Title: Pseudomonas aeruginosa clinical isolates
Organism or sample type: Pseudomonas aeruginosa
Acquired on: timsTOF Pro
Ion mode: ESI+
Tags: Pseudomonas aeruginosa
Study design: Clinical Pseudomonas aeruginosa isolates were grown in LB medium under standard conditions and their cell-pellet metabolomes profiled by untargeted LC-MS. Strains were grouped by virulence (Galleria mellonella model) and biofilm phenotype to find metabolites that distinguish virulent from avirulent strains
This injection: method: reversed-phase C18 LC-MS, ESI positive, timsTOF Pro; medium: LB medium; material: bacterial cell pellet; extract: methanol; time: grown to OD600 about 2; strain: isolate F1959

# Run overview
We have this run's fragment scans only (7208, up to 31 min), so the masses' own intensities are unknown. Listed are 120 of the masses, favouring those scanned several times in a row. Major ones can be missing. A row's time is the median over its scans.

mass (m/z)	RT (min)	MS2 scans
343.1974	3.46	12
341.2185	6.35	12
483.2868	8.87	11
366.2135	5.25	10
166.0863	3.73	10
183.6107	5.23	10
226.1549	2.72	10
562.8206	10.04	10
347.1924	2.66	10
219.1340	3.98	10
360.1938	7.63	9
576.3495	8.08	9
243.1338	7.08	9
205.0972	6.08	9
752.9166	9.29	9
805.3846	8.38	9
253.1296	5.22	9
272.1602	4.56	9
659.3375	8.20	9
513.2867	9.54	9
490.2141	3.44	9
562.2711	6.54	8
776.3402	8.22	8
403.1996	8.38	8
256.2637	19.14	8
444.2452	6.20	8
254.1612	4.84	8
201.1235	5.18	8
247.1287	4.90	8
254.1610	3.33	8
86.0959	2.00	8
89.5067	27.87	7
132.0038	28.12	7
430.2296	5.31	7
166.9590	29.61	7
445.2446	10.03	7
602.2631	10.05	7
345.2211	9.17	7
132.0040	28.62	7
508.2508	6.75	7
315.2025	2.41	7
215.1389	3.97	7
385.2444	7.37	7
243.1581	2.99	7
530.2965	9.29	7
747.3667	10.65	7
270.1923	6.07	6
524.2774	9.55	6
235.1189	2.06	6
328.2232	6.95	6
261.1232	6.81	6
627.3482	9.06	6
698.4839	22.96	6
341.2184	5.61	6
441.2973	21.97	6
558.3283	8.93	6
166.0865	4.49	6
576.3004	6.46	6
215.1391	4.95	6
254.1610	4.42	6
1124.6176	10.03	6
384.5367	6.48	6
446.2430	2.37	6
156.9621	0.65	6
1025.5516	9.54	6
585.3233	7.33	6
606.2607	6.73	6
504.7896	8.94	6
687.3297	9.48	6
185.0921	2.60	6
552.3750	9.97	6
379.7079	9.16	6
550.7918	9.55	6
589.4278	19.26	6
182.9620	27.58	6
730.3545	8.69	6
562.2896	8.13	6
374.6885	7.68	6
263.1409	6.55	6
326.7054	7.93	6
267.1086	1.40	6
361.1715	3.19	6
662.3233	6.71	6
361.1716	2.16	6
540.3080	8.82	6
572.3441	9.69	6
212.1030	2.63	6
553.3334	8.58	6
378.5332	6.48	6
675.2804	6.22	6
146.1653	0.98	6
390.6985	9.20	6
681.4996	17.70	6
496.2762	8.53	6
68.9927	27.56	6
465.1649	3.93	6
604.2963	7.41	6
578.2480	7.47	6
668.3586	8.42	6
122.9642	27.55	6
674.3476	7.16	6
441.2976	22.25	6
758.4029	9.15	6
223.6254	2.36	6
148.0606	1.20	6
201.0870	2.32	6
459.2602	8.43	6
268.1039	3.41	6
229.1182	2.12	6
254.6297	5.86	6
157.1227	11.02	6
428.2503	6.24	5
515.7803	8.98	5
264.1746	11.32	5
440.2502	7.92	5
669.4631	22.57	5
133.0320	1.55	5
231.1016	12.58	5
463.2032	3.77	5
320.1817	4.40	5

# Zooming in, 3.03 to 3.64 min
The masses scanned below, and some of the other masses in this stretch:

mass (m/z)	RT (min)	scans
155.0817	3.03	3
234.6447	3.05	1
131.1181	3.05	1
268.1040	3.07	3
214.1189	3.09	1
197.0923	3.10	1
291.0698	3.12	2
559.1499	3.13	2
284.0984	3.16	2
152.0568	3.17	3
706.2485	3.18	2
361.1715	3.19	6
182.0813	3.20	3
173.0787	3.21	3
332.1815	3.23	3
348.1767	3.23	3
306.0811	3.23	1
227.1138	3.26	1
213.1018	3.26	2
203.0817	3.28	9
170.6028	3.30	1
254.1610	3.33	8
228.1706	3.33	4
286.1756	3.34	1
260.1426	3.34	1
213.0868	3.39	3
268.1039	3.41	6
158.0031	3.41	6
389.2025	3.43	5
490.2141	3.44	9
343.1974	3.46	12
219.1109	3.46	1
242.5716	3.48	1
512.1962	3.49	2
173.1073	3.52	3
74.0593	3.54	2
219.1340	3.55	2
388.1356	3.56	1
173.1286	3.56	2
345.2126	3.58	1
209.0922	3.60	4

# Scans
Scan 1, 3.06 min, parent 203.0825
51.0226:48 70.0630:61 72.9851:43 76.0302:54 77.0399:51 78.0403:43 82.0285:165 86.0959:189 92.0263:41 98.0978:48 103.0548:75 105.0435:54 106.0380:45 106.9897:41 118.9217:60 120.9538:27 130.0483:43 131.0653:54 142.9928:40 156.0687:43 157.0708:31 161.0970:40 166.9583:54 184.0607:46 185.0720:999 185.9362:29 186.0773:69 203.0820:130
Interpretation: [M+H]+ of C11H10N2O2; best candidate, uncertain: Vasicinone, O=c1c2ccccc2nc2n1CCC2O. This scan alone may not settle the call.
Ranked candidates for C11H10N2O2 [M+H]+: Vasicinone, O=c1c2ccccc2nc2n1CCC2O: 0.53 | something else: 0.47
Assigned peaks: 51.0226 C4H3+ | 82.0285 C4H4NO+ | 103.0548 C8H7+ | 185.0720 C11H9N2O+ | 203.0820 precursor

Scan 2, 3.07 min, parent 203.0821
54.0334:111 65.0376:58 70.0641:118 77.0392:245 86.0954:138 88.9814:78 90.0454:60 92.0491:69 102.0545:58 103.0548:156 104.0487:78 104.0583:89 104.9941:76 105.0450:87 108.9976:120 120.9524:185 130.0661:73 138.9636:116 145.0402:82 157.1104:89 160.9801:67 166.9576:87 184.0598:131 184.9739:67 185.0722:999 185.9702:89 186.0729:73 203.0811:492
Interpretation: Tentative composition C11H11N2O2+.

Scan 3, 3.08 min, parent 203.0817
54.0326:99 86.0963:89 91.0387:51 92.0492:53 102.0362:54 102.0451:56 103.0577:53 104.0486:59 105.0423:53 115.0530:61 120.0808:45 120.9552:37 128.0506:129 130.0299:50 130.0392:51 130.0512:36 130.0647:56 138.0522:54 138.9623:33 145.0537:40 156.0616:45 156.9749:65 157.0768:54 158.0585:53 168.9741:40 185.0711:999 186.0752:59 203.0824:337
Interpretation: [M+H]+ of C11H10N2O2; best candidate, uncertain: Vasicinone, O=c1c2ccccc2nc2n1CCC2O.
Ranked candidates for C11H10N2O2 [M+H]+: Vasicinone, O=c1c2ccccc2nc2n1CCC2O: 0.61 | something else: 0.39
Assigned peaks: 92.0492 C6H6N+ | 104.0486 C7H6N+ | 120.0808 C8H10N+ | 130.0647 C9H8N+ | 157.0768 C10H9N2+ | 185.0711 C11H9N2O+ | 203.0824 precursor

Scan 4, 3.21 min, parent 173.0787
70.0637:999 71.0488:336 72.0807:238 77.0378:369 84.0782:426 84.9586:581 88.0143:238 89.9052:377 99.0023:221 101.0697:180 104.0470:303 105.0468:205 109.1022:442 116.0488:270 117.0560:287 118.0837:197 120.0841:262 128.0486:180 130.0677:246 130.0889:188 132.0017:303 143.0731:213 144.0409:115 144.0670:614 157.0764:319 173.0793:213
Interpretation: No confident match or formula.

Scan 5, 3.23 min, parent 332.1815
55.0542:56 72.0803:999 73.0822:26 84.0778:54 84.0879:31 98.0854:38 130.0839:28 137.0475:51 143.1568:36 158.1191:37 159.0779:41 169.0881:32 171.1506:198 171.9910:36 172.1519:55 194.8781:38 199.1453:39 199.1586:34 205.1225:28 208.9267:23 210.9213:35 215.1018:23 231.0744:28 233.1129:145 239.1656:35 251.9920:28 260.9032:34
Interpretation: C14H26N3O6+; most likely C14H25N3O6 as [M+H]+. No structure assigned. This scan alone may not settle the call.
Ranked candidates for C14H25N3O6 [M+H]+: Val-Val-Asp, CC(C)C(N)C(=O)NC(C(=O)NC(CC(=O)O)C(=O)O)C(C)C: 0.44 | something else: 0.56
Assigned peaks: 55.0542 C4H7+ | 72.0803 C4H10N+ | 233.1129 C9H17N2O5+

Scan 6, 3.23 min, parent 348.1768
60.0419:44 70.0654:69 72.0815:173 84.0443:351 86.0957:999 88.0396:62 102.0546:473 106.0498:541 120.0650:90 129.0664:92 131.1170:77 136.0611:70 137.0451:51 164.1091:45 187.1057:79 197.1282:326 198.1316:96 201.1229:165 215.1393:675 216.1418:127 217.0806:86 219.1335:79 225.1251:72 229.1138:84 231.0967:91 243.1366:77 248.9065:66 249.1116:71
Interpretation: [M+H]+ of C14H25N3O7; a weak lead is Glu-Leu-Ser, CC(C)CC(NC(=O)C(N)CCC(=O)O)C(=O)NC(CO)C(=O)O or something close to it.
Ranked candidates for C14H25N3O7 [M+H]+: Glu-Leu-Ser, CC(C)CC(NC(=O)C(N)CCC(=O)O)C(=O)NC(CO)C(=O)O: 0.04 | Leu-Glu-Ser, CC(C)CC(N)C(=O)NC(CCC(=O)O)C(=O)NC(CO)C(=O)O: 0.04 | Ile-Glu-Ser, CCC(C)C(N)C(=O)NC(CCC(=O)O)C(=O)NC(CO)C(=O)O: 0.04 | something else: 0.88
Assigned peaks: 70.0654 C4H8N+ | 72.0815 C4H10N+ | 84.0443 C4H6NO+ | 86.0957 C5H12N+ | 88.0396 C3H6NO2+ | 102.0546 C4H8NO2+ | 106.0498 C3H8NO3+ | 120.0650 C4H10NO3+ | 129.0664 C5H9N2O2+ | 131.1170 C6H15N2O+ | 136.0611 C4H10NO4+ | 137.0451 C4H9O5+ | 197.1282 C10H17N2O2+ | 201.1229 C9H17N2O3+ | 215.1393 C10H19N2O3+ | 219.1335 C9H19N2O4+ | 231.0967 C9H15N2O5+

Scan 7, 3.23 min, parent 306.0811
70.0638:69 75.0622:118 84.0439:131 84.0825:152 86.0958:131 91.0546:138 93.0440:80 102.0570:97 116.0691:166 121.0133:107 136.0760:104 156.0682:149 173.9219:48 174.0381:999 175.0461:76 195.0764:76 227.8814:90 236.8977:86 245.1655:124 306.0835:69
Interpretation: C10H13N5NaO5+; most likely C10H13N5O5 as [M+Na]+. No structure assigned. This ion alone may not settle the call.
Assigned peaks: 84.0439 C4H6NO+ | 91.0546 C7H7+ | 93.0440 C5H5N2+ | 121.0133 C3H5O5+ | 136.0760 C8H10NO+ | 174.0381 C5H5N5NaO+ | 175.0461 C4H7N4O4+ | 195.0764 C9H11N2O3+ | 306.0835 precursor

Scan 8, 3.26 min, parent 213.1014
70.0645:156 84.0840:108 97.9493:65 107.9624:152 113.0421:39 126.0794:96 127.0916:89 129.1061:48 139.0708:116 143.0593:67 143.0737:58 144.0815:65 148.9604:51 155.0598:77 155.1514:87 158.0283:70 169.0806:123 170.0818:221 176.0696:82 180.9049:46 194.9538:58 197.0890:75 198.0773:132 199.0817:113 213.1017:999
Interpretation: Composition C13H13N2O+; not identified further. This scan alone may not settle the call.

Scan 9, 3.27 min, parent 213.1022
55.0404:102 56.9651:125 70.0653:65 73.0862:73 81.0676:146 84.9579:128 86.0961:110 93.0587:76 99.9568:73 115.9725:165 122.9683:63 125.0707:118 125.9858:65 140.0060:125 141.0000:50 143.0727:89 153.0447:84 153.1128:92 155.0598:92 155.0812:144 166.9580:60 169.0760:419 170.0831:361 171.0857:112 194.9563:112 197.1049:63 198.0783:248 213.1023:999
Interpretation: [M+H]+ of C13H12N2O; best candidate, uncertain: Harmine, COc1ccc2c(c1)[nH]c1c(C)nccc12.

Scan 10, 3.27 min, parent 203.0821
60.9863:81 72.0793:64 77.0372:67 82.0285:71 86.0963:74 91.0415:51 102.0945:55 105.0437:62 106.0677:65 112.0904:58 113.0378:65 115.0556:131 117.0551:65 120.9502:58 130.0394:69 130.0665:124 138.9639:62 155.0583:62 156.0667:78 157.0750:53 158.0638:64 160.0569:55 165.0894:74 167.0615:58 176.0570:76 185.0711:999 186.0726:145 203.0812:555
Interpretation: [M+H]+ of C11H10N2O2; best candidate, uncertain: Vasicinone, O=c1c2ccccc2nc2n1CCC2O.
Ranked candidates for C11H10N2O2 [M+H]+: Vasicinone, O=c1c2ccccc2nc2n1CCC2O: 0.61 | something else: 0.39
Assigned peaks: 82.0285 C4H4NO+ | 113.0378 C9H5+ | 167.0615 C11H7N2+ | 185.0711 C11H9N2O+ | 203.0812 precursor

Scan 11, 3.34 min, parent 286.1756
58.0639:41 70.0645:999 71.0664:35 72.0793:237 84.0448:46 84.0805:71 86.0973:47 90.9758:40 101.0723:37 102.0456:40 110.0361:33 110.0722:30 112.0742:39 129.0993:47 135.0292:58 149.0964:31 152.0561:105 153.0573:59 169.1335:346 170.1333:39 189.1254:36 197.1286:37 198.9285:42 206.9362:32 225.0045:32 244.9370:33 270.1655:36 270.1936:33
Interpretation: C13H24N3O4+; most likely C13H23N3O4 as [M+H]+. No structure assigned. This scan alone may not settle the call.
Ranked candidates for C13H23N3O4 [M+H]+: Val-Pro-Ala, CC(NC(=O)C1CCCN1C(=O)C(N)C(C)C)C(=O)O: 0.14 | COC(=O)CNC(=O)C1CCCN1C(=O)C(N)C(C)C (in silico): 0.05 | something else: 0.81
Assigned peaks: 70.0645 C4H8N+ | 84.0448 C4H6NO+ | 84.0805 C5H10N+ | 86.0973 C5H12N+ | 169.1335 C9H17N2O+

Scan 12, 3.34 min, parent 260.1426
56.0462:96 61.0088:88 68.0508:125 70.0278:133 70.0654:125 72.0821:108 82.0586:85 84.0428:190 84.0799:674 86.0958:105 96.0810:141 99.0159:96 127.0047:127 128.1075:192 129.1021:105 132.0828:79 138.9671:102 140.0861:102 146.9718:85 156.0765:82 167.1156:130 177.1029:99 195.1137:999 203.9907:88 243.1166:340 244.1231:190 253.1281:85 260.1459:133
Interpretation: C11H22N3O2S+; most likely C11H21N3O2S as [M+H]+. No structure assigned. This scan alone may not settle the call.
Assigned peaks: 70.0654 C4H8N+ | 84.0799 C5H10N+ | 86.0958 C5H12N+ | 96.0810 C6H10N+ | 128.1075 C7H14NO+ | 129.1021 C6H13N2O+ | 156.0765 C6H10N3O2+ | 177.1029 C10H13N2O+ | 195.1137 C10H15N2O2+ | 243.1166 C11H19N2O2S+ | 260.1459 precursor

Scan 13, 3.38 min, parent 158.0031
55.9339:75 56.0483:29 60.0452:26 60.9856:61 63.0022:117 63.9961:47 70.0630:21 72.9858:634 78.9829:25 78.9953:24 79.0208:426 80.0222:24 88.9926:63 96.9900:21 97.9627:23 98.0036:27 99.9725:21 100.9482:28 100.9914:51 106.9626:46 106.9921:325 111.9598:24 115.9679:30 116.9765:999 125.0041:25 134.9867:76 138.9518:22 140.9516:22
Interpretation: Reads as inorganic or metal-containing ion.

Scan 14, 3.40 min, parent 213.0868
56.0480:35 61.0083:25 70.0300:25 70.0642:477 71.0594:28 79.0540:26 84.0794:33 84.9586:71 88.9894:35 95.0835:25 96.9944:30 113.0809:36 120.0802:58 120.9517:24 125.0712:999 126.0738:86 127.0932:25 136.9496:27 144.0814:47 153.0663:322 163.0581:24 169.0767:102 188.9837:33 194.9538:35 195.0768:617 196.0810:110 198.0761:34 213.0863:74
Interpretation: C9H13N2O4+; most likely C9H12N2O4 as [M+H]+. No structure assigned. This scan alone may not settle the call.
Assigned peaks: 70.0642 C4H8N+ | 120.0802 C8H10N+ | 125.0712 C6H9N2O+ | 153.0663 C7H9N2O2+ | 195.0768 C9H11N2O3+ | 213.0863 precursor

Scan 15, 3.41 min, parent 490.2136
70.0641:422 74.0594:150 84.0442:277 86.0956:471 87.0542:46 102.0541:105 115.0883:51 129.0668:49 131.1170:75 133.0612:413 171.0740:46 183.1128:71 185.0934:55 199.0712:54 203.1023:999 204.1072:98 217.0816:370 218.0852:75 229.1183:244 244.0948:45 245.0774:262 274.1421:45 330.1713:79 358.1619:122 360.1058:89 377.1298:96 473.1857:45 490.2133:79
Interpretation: C19H32N5O10+; most likely C19H31N5O10 as [M+H]+. No structure assigned.
Assigned peaks: 74.0594 C3H8NO+ | 84.0442 C4H6NO+ | 86.0956 C5H12N+ | 102.0541 C4H8NO2+ | 129.0668 C5H9N2O2+ | 133.0612 C4H9N2O3+ | 183.1128 C9H15N2O2+ | 199.0712 C8H11N2O4+ | 203.1023 C8H15N2O4+ | 217.0816 C8H13N2O5+ | 229.1183 C10H17N2O4+ | 245.0774 C9H13N2O6+ | 358.1619 C15H24N3O7+ | 377.1298 C13H21N4O9+ | 490.2133 precursor

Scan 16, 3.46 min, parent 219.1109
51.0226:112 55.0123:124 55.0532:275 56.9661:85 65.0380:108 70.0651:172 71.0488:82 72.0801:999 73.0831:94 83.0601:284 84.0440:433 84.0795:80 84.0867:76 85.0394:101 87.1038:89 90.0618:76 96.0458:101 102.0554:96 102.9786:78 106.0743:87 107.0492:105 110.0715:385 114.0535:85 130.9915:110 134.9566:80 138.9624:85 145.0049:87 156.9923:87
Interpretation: Low-mass fragments fit 107.0492 C7H7O+, 102.0554 C4H8NO2+, 85.0394 C3H5N2O+, 84.0440 C4H6NO+, 83.0601 C4H7N2+, 72.0801 C4H10N+, 70.0651 C4H8N+, 65.0380 C5H5+, 51.0226 C4H3+. Often a marker: 84.0440 (glutamate or glutamine fragment), 70.0651 (proline immonium); isomers are possible.

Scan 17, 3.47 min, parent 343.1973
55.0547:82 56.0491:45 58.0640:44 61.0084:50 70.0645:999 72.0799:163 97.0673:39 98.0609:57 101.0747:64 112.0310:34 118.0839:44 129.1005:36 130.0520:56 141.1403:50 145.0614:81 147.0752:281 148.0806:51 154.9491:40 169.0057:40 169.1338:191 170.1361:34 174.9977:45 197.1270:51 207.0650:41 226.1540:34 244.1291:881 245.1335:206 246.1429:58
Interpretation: [M+H]+ of C15H26N4O5; a weak lead is Val-Pro-Gln, CC(C)C(N)C(=O)N1CCCC1C(=O)NC(CCC(N)=O)C(=O)O or something close to it.
Assigned peaks: 55.0547 C4H7+ | 56.0491 C3H6N+ | 70.0645 C4H8N+ | 72.0799 C4H10N+ | 98.0609 C5H8NO+ | 145.0614 C5H9N2O3+ | 169.1338 C9H17N2O+ | 244.1291 C10H18N3O4+

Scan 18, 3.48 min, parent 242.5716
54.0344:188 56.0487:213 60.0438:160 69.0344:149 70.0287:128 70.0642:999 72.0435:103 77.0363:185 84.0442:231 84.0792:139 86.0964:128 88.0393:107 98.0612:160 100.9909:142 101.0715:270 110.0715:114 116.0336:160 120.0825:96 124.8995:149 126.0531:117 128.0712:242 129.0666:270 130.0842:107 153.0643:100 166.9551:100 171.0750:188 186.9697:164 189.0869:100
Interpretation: No confident match or formula.

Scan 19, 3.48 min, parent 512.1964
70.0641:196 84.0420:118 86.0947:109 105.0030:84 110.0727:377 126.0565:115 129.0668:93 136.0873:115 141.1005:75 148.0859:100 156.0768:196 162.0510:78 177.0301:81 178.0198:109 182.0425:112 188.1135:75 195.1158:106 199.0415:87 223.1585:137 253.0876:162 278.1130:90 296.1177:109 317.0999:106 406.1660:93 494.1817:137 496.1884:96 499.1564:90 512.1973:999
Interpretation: Comes out with scan 15, and together they fit one molecule, C19H31N5O10, as [M+H]+ there and [M+Na]+ here. That would make the ion C19H31N5NaO10+.
Assigned peaks: 84.0420 C2H7NNaO+ | 136.0873 C7H10N3+ | 141.1005 C5H14N2NaO+ | 156.0768 C6H10N3O2+ | 162.0510 C4H8N3O4+ | 177.0301 C8H5N2O3+ | 182.0425 C6H9NNaO4+ | 188.1135 C6H14N5O2+ | 278.1130 C13H16N3O4+ | 296.1177 C6H19N5NaO7+ | 512.1973 precursor

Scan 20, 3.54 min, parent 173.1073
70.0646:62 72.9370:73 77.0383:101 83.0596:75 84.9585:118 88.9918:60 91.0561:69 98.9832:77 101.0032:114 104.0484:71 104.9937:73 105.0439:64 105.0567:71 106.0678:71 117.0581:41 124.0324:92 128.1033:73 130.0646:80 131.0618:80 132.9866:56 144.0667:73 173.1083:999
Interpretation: Tentative composition C11H13N2+.

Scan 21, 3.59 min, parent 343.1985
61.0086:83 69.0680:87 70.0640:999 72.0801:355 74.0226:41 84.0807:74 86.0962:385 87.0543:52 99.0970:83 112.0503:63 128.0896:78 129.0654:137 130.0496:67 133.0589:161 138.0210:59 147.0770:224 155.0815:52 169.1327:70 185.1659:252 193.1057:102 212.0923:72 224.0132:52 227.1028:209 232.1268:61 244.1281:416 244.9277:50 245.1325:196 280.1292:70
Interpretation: Composition C15H27N4O5+; not identified further. This scan alone may not settle the call.

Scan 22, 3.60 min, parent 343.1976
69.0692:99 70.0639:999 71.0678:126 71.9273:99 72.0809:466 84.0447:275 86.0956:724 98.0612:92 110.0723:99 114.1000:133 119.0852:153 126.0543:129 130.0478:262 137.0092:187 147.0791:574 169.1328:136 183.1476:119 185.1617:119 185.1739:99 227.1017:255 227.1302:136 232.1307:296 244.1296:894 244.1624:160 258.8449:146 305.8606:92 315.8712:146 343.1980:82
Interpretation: Composition C15H27N4O5+; not identified further.
Assigned peaks: 69.0692 C5H9+ | 72.0809 C4H10N+ | 84.0447 C4H6NO+ | 86.0956 C5H12N+ | 110.0723 C5H8N3+ | 119.0852 C9H11+ | 126.0543 C6H8NO2+ | 137.0092 C4HN4O2+ | 147.0791 C8H9N3+• | 169.1328 C9H17N2O+ | 227.1017 C10H15N2O4+ | 227.1302 C13H15N4+ | 244.1296 C10H18N3O4+ | 343.1980 precursor

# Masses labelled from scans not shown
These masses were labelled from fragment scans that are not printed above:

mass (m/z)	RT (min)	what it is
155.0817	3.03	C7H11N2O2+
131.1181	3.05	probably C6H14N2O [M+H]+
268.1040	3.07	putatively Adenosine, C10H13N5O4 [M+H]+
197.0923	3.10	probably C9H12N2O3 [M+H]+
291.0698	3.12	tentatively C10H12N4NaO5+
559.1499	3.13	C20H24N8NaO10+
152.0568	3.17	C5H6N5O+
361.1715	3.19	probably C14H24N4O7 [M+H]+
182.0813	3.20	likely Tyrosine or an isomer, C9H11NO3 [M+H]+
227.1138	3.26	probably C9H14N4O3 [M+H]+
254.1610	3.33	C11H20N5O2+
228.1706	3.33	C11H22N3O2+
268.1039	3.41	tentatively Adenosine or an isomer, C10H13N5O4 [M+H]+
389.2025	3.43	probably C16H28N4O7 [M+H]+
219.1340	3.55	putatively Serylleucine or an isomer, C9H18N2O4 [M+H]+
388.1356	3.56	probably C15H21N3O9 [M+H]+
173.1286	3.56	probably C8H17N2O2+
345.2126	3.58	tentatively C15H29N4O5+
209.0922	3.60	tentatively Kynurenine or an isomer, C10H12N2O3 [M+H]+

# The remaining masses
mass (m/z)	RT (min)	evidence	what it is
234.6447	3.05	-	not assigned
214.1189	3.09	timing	probably [M+NH4]+ of the molecule that gives 197.0923 (C9H12N2O3)
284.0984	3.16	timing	probably [M+H]+ of the molecule that gives 306.0811 (C10H13N5O5)
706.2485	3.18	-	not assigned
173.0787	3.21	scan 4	not assigned
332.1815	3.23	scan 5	probably C14H25N3O6 [M+H]+
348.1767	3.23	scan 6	tentatively Glu-Leu-Ser or an isomer, C14H25N3O7 [M+H]+
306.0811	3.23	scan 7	probably C10H13N5O5 [M+Na]+
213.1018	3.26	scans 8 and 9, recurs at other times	tentatively Harmine, C13H12N2O [M+H]+ (perhaps background, or a peak's tail)
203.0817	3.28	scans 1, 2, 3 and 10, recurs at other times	tentatively Vasicinone, C11H10N2O2 [M+H]+ (perhaps background, or a peak's tail)
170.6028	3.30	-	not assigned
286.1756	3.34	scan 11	probably C13H23N3O4 [M+H]+
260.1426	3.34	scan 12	probably C11H21N3O2S [M+H]+
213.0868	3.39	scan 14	probably C9H12N2O4 [M+H]+
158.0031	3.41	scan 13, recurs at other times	probably an inorganic or metal-containing ion (perhaps background, or a peak's tail)
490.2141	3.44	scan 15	probably C19H31N5O10 [M+H]+
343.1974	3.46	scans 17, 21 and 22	tentatively Val-Pro-Gln or an isomer, C15H26N4O5 [M+H]+
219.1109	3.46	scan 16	not assigned
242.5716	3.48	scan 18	not assigned
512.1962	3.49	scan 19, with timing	probably [M+Na]+ of the molecule that gives 490.2141 (C19H31N5O10)
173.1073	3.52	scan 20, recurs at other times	tentatively C11H13N2+ (perhaps background, or a peak's tail)
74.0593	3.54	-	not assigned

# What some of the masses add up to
- At 3.10 min, 2 masses probably come from one molecule, C9H12N2O3: 197.0923 [M+H]+ and 214.1189 [M+NH4]+.
- At 3.23 min, 2 masses probably come from one molecule, C10H13N5O5: 306.0811 [M+Na]+ and 284.0984 [M+H]+.
- At 3.44 min, 2 masses probably come from one molecule, C19H31N5O10: 490.2141 [M+H]+ and 512.1962 [M+Na]+.